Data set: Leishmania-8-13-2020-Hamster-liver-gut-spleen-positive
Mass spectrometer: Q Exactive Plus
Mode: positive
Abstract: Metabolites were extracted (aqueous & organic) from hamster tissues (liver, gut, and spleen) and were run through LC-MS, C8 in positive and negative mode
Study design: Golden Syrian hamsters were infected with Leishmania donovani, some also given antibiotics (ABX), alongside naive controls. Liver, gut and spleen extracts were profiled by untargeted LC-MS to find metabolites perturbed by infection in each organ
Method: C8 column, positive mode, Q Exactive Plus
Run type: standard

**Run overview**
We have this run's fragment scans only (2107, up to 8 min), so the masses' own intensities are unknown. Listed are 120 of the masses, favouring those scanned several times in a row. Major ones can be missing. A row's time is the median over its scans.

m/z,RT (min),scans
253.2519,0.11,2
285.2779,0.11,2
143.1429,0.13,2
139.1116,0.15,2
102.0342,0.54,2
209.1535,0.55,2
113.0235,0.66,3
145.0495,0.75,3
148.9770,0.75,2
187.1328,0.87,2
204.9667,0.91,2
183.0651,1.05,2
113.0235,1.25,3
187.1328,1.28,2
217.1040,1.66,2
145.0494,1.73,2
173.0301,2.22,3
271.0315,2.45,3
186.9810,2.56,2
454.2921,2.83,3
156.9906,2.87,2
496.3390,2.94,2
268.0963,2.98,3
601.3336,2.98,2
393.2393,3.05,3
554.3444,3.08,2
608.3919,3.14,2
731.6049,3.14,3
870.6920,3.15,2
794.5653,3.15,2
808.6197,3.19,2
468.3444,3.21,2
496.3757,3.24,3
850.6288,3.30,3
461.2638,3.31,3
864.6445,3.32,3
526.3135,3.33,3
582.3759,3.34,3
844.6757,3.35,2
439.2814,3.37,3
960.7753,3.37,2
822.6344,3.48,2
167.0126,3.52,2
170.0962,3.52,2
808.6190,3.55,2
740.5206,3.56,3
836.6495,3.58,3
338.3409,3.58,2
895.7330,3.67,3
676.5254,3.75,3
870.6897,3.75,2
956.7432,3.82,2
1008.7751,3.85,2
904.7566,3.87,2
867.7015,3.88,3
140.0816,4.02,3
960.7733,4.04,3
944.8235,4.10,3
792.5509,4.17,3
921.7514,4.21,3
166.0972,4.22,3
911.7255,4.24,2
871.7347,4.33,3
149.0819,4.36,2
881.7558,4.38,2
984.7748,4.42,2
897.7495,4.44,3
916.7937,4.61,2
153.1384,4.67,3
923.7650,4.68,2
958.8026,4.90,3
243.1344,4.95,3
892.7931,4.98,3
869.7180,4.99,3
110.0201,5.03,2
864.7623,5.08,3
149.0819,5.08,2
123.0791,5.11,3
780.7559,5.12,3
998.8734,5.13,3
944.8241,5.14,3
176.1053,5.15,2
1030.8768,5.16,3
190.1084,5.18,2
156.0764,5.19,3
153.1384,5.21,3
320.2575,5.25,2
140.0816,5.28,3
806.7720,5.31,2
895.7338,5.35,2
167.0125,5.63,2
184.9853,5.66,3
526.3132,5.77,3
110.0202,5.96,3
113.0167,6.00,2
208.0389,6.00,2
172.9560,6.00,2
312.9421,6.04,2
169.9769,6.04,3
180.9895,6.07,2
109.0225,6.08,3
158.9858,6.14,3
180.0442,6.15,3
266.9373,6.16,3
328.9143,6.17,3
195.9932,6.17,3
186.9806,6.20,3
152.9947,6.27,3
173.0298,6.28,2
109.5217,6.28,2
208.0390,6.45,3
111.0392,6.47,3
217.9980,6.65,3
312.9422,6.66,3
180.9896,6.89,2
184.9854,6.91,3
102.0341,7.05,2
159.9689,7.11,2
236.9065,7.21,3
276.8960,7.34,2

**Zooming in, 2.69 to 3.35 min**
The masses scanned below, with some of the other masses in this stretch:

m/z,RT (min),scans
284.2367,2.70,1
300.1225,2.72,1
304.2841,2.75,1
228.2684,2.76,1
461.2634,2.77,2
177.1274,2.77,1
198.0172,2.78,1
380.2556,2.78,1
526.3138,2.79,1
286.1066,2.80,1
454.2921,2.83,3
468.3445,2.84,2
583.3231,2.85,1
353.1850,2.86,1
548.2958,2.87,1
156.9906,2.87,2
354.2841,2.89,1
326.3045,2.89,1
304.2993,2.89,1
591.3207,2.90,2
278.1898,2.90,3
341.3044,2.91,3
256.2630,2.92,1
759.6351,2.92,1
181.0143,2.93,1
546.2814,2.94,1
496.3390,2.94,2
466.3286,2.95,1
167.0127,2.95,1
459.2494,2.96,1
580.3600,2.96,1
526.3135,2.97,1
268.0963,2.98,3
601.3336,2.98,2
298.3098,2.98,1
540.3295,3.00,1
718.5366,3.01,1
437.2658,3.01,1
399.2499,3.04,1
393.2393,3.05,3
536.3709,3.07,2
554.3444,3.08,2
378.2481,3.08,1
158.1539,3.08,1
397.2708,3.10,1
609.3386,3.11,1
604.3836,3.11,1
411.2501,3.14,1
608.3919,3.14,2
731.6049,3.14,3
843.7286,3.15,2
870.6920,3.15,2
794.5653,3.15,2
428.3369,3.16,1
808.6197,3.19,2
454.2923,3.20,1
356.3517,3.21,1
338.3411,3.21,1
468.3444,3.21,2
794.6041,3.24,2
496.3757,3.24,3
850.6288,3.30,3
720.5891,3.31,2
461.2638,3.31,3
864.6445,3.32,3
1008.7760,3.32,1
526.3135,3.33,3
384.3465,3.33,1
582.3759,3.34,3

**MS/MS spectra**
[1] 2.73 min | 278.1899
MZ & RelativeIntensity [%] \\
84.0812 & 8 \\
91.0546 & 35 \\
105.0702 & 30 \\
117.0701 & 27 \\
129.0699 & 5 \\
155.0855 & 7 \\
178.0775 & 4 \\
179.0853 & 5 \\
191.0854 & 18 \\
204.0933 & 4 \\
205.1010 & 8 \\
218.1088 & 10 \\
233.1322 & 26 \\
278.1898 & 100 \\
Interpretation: [M+H]+ of Amitriptyline (C20H23N); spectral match. c1cccc2c1C(=CCCN(C)C)c1ccccc1CC2

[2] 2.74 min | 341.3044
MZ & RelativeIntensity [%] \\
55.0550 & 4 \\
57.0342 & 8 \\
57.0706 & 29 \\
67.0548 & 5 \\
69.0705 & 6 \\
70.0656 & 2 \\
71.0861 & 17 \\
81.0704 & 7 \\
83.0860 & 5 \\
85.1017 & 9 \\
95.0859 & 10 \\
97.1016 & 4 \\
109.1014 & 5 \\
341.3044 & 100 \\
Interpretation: Assigned product ions: 95.0859 C7H11+, 85.1017 C6H13+, 71.0861 C5H11+, 57.0706 C4H9+. The ion is C21H41O3+. May be an in-source fragment.

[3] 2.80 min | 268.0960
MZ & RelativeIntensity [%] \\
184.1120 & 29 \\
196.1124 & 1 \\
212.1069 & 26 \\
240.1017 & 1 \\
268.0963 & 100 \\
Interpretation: The ion is C16H14NO3+.

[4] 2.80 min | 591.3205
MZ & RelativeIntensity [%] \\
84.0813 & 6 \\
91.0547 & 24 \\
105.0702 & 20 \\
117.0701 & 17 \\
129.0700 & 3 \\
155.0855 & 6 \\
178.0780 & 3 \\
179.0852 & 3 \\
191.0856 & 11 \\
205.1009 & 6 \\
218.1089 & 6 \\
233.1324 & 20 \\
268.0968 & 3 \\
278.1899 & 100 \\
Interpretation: Ion formula probably C38H43N2O4+.

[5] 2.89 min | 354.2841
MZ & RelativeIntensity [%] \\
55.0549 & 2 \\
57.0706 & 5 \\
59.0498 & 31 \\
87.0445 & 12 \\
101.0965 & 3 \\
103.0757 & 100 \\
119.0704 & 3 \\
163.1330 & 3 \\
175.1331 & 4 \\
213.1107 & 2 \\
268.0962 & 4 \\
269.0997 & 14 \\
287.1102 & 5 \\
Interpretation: C17H40NO6+; most likely C17H36O6 as [M+NH4]+. No structure assigned. Class: Organooxygen compounds.
Structure candidates for C17H36O6 [M+NH4]+, most likely first: CCCCOCCOCCOCOCCOCCOCCCC (0.42) | not listed (0.58)

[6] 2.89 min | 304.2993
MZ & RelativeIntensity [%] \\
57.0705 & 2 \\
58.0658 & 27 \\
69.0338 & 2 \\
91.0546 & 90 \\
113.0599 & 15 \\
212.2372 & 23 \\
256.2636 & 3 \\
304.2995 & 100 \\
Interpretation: [M]+ of C21H38N: Benzododecinium, CCCCCCCCCCCC[N+](C)(C)Cc1ccccc1, or an isomer much like it.

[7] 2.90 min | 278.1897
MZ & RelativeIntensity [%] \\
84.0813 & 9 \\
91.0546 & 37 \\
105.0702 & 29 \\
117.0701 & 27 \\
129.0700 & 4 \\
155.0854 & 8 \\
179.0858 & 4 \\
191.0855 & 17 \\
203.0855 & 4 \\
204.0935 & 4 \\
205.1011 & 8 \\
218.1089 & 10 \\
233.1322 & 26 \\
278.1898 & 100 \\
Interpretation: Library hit: Amitriptyline; C20H23N; [M+H]+; CN(C)CCC=C1c2ccccc2CCc2ccccc21.

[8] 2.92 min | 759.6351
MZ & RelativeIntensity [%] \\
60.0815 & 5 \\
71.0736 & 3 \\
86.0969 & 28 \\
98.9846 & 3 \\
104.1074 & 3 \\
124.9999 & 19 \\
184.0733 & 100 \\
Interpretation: [M+H]+ of SM 38:1;O2, C43H87N2O6P (rule-based lipid annotation).

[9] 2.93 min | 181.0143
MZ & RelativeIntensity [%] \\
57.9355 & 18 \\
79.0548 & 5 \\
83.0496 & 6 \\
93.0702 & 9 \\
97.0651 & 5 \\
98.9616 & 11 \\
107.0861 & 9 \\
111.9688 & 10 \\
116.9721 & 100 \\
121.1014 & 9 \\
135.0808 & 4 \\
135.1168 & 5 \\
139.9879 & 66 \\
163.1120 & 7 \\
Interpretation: Likely inorganic or metal-containing ion.

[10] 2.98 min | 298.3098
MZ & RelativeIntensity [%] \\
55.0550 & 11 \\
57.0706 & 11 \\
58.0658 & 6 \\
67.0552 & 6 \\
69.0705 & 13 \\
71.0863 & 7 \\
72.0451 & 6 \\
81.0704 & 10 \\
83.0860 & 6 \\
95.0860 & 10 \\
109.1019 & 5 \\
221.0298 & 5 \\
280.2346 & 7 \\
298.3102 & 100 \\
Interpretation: Peaks explained: 69.0705 C5H9+, 57.0706 C4H9+. The ion is C19H40NO+.

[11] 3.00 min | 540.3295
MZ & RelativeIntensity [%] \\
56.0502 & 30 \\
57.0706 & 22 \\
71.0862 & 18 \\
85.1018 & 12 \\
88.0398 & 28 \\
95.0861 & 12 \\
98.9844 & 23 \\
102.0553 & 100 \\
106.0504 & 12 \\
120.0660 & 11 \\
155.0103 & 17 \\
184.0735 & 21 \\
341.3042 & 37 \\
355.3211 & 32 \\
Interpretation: A weak lead: LPS 19:0, C25H50NO9P, [M+H]+.

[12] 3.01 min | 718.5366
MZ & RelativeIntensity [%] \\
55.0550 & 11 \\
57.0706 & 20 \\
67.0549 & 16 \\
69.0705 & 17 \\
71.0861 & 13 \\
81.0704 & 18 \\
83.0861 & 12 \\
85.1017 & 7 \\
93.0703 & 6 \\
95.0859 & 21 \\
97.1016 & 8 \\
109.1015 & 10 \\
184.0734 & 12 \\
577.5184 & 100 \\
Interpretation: Assigned product ions: 577.5184 C37H69O4+, 95.0859 C7H11+. The ion is C39H77NO8P+. Class: Glycerophospholipids.

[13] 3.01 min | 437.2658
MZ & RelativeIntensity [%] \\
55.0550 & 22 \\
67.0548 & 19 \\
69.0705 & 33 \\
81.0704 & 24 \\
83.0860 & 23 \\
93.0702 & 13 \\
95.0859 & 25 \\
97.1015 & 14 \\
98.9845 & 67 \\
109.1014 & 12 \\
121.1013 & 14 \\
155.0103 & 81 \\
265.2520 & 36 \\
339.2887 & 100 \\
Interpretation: Fragments: 155.0103 C3H8O5P+, 98.9845 H4O4P+. The ion is C21H42O7P+. Class: Glycerophospholipids.

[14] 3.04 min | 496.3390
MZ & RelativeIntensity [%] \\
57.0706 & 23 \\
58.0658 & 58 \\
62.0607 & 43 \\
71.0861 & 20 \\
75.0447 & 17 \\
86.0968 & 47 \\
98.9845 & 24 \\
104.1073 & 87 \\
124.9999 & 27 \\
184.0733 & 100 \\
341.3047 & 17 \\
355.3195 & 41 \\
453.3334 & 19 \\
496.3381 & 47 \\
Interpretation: Peaks explained: 184.0733 C5H15NO4P+, 124.9999 C2H6O4P+, 104.1073 C5H14NO+, 86.0968 C5H12N+, 62.0607 C2H8NO+, 58.0658 C3H8N+. The ion is C24H51NO7P+.

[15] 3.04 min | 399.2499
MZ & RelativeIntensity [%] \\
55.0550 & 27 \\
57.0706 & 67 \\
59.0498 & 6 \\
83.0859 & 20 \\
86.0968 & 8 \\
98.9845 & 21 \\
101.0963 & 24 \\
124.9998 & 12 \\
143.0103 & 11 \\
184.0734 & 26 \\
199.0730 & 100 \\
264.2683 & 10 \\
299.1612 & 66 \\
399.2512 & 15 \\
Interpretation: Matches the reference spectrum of Tri(butoxyethyl)phosphate. Formula C18H39O7P, ion [M+H]+, structure CCCCOCCOP(=O)(OCCOCCCC)OCCOCCCC.

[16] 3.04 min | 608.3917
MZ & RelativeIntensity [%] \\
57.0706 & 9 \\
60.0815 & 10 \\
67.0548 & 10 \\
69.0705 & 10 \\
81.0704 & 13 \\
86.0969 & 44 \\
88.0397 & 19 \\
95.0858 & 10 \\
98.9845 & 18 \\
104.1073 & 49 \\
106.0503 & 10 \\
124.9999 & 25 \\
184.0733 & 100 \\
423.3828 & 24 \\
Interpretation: Assigned ions: 184.0733 C5H15NO4P+, 104.1073 C5H14NO+, 86.0969 C5H12N+. The ion is C30H59NO9P+.

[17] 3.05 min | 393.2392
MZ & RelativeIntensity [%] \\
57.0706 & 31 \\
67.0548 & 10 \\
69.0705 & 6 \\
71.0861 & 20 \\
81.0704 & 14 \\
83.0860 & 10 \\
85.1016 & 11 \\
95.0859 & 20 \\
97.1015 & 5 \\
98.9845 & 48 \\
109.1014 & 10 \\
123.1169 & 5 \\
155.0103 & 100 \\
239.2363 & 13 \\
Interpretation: Fragments: 155.0103 C3H8O5P+, 98.9845 H4O4P+. The ion is C19H38O6P+.

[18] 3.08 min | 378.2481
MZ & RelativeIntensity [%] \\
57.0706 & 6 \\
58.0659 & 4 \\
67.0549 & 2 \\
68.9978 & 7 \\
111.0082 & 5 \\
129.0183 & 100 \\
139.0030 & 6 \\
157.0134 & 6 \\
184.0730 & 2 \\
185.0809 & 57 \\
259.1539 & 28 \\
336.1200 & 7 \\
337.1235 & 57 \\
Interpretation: Likely Tributyl citrate, CCCCOC(=O)CC(O)(CC(=O)OCCCC)C(=O)OCCCC (C18H32O7, [M+NH4]+).
Structure candidates for C18H32O7 [M+NH4]+, most likely first: Tributyl citrate, CCCCOC(=O)CC(O)(CC(=O)OCCCC)C(=O)OCCCC (0.75) | tris(2-methylpropyl) 2-hydroxypropane-1,2,3-tricarboxylate, CC(C)COC(=O)CC(O)(CC(=O)OCC(C)C)C(=O)OCC(C)C (0.04) | not listed (0.21)

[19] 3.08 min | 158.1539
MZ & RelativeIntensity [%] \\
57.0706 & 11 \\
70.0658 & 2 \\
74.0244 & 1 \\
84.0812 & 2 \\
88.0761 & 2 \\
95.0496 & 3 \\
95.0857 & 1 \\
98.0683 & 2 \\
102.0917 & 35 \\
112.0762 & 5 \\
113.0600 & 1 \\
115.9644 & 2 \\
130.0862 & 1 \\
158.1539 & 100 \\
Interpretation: C9H20NO+; most likely C9H19NO as [M+H]+. No structure assigned.
Structure candidates for C9H19NO [M+H]+, most likely first: N,N-dibutylformamide, CCCCN(C=O)CCCC (0.12) | N-(2-methylpropyl)pentanamide, CCCCC(=O)NCC(C)C (0.04) | not listed (0.84)

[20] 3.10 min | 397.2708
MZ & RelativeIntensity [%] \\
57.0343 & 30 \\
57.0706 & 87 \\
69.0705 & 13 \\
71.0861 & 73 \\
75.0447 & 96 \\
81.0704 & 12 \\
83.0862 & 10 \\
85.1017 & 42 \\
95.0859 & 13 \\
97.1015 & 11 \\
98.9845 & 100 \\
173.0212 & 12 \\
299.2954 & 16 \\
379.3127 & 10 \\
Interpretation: A weak lead: LPA O-16:0, C19H41O6P, [M+H]+.

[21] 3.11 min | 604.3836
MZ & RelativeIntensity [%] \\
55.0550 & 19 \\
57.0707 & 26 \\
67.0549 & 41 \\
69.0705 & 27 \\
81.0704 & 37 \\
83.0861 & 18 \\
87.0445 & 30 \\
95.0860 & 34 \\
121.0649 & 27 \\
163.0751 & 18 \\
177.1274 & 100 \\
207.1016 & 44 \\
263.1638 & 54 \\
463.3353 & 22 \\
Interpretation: [M+NH4]+ of C34H50O8; best candidate, uncertain: Cc1cc(CCC(=O)OCCOCCOCCOC(=O)CCc2cc(C)c(O)c(C(C)(C)C)c2)cc(C(C)(C)C)c1O. This scan alone may not settle the call.
Structure candidates for C34H50O8 [M+NH4]+, most likely first: Cc1cc(CCC(=O)OCCOCCOCCOC(=O)CCc2cc(C)c(O)c(C(C)(C)C)c2)cc(C(C)(C)C)c1O (0.57) | not listed (0.43)

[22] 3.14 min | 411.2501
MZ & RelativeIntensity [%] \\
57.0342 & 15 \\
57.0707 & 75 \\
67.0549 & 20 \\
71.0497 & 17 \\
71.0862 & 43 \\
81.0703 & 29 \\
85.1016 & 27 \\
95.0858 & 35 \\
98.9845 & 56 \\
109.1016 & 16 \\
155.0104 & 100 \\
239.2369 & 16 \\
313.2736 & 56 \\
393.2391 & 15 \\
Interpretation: Assigned product ions: 313.2736 C19H37O3+, 155.0104 C3H8O5P+, 57.0707 C4H9+. Likely the lipid LPA 16:0 (C19H39O7P, [M+H]+).

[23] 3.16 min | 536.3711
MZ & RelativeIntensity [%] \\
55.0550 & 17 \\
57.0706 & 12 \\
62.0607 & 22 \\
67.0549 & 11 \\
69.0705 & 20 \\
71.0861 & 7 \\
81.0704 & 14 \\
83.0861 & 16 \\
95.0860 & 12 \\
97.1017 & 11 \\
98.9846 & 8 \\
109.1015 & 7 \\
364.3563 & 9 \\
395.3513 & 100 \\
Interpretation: LPE 22:1, C27H54NO7P, [M+H]+; lysophosphatidylethanolamine by its class-specific fragments. Double-bond position and branching are not determined.

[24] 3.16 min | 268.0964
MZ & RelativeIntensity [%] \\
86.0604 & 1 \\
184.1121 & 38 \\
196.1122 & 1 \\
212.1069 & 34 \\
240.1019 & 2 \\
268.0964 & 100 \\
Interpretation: Fragments: 212.1069 C14H14NO+, 184.1121 C13H14N+. The ion is C16H14NO3+. Class: Coumarins and derivatives. May be an in-source fragment.

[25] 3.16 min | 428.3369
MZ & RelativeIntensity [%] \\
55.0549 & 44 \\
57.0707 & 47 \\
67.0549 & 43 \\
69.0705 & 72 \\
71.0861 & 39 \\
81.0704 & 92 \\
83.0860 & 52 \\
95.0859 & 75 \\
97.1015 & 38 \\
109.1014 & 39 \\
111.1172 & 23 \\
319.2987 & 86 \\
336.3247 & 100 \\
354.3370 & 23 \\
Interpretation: Assigned product ions: 95.0859 C7H11+, 83.0860 C6H11+, 81.0704 C6H9+, 69.0705 C5H9+. The ion is C24H46NO5+. May be an in-source fragment.

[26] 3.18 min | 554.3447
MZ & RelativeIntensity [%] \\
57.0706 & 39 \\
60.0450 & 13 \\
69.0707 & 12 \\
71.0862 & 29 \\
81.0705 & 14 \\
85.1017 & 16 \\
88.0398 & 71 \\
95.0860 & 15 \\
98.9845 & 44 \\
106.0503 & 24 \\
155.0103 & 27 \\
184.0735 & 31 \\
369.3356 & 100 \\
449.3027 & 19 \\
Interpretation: Fragment formulas: 184.0735 C5H15NO4P+, 98.9845 H4O4P+, 88.0398 C3H6NO2+, 57.0706 C4H9+. The ion is C26H53NO9P+.

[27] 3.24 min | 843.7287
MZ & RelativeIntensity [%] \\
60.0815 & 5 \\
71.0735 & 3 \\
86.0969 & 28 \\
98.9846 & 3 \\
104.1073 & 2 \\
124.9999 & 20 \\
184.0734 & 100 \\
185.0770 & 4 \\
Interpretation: sphingomyelin; SM 44:1;O2; C49H99N2O6P; [M+H]+.

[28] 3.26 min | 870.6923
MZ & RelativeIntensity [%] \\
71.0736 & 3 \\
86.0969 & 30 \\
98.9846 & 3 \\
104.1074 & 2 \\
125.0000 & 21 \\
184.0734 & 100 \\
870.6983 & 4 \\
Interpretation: PC 42:2, C50H96NO8P, [M+H]+; phosphatidylcholine by its class-specific fragments.

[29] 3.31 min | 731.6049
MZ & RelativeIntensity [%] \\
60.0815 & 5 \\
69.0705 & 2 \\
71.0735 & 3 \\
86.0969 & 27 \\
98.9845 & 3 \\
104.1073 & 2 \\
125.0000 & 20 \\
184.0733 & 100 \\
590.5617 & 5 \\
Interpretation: sphingomyelin; SM 36:1;O2; C41H83N2O6P; [M+H]+.

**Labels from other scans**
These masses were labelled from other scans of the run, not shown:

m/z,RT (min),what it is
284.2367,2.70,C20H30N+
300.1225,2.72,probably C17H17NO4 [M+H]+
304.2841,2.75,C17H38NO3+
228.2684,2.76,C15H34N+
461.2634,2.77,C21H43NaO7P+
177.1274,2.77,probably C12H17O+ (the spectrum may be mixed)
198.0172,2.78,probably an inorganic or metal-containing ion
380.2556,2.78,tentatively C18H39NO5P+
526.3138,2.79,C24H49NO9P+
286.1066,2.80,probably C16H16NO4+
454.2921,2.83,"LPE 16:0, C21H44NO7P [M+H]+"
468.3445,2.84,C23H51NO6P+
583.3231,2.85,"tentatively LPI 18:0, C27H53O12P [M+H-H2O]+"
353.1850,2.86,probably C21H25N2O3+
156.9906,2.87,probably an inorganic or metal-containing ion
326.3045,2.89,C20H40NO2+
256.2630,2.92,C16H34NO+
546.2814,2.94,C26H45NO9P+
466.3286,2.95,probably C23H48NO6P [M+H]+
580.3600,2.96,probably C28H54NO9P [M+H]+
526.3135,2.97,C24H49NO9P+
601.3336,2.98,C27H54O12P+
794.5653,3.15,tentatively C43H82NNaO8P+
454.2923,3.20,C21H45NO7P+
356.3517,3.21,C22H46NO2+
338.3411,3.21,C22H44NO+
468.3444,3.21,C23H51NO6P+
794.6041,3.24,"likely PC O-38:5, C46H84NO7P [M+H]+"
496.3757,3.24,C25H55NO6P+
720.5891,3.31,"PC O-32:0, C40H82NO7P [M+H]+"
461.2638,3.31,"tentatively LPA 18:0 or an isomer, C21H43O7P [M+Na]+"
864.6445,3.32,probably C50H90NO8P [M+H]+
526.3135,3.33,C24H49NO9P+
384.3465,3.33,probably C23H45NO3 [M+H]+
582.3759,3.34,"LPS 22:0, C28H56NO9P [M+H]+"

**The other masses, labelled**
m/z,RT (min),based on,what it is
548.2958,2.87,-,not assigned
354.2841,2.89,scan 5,probably C17H36O6 [M+NH4]+
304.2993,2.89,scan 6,"Benzododecinium or an isomer, C21H38N [M]+, usually a lab contaminant"
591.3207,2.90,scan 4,tentatively C38H43N2O4+
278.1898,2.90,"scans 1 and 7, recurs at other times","putatively Amitriptyline, C20H23N [M+H]+ (perhaps background, or a peak's tail)"
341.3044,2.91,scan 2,C21H41O3+
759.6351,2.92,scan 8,"SM 38:1;O2, C43H87N2O6P [M+H]+"
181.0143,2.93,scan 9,probably an inorganic or metal-containing ion
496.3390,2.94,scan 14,C24H51NO7P+
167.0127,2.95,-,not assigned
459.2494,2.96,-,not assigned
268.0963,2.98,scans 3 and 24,C16H14NO3+
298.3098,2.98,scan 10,C19H40NO+
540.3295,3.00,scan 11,"tentatively LPS 19:0, C25H50NO9P [M+H]+"
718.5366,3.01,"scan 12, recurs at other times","C39H77NO8P+ (perhaps background, or a peak's tail)"
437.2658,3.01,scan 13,C21H42O7P+
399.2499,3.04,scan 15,"putatively Tri(butoxyethyl)phosphate, C18H39O7P [M+H]+, usually a lab contaminant"
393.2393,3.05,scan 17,C19H38O6P+
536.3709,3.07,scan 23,"LPE 22:1, C27H54NO7P [M+H]+"
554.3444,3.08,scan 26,C26H53NO9P+
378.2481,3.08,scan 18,"likely Tributyl citrate, C18H32O7 [M+NH4]+, usually a lab contaminant"
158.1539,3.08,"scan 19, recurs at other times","probably C9H19NO [M+H]+ (perhaps background, or a peak's tail)"
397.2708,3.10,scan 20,"tentatively LPA O-16:0, C19H41O6P [M+H]+"
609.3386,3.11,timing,"probably [M+Na]+ of the molecule that gives 604.3836 (C34H50O8), usually a lab contaminant"
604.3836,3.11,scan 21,"tentatively Cc1cc(CCC(=O)OCCOCCOCCOC(=O)CCc2cc(C)c(O)c(C(C)(C)C)c2)cc(C(C)(C)C)c1O, C34H50O8 [M+NH4]+, usually a lab contaminant"
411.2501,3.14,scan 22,"likely LPA 16:0, C19H39O7P [M+H]+"
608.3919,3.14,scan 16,C30H59NO9P+
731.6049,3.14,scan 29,"SM 36:1;O2, C41H83N2O6P [M+H]+"
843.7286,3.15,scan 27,"SM 44:1;O2, C49H99N2O6P [M+H]+"
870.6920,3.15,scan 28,"PC 42:2, C50H96NO8P [M+H]+"
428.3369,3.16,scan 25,C24H46NO5+
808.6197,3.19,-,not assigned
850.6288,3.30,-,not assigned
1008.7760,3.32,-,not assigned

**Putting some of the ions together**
- At 3.11 min, 2 masses probably come from one molecule, tentatively Cc1cc(CCC(=O)OCCOCCOCCOC(=O)CCc2cc(C)c(O)c(C(C)(C)C)c2)cc(C(C)(C)C)c1O (C34H50O8), usually a lab contaminant: 604.3836 [M+NH4]+ and 609.3386 [M+Na]+.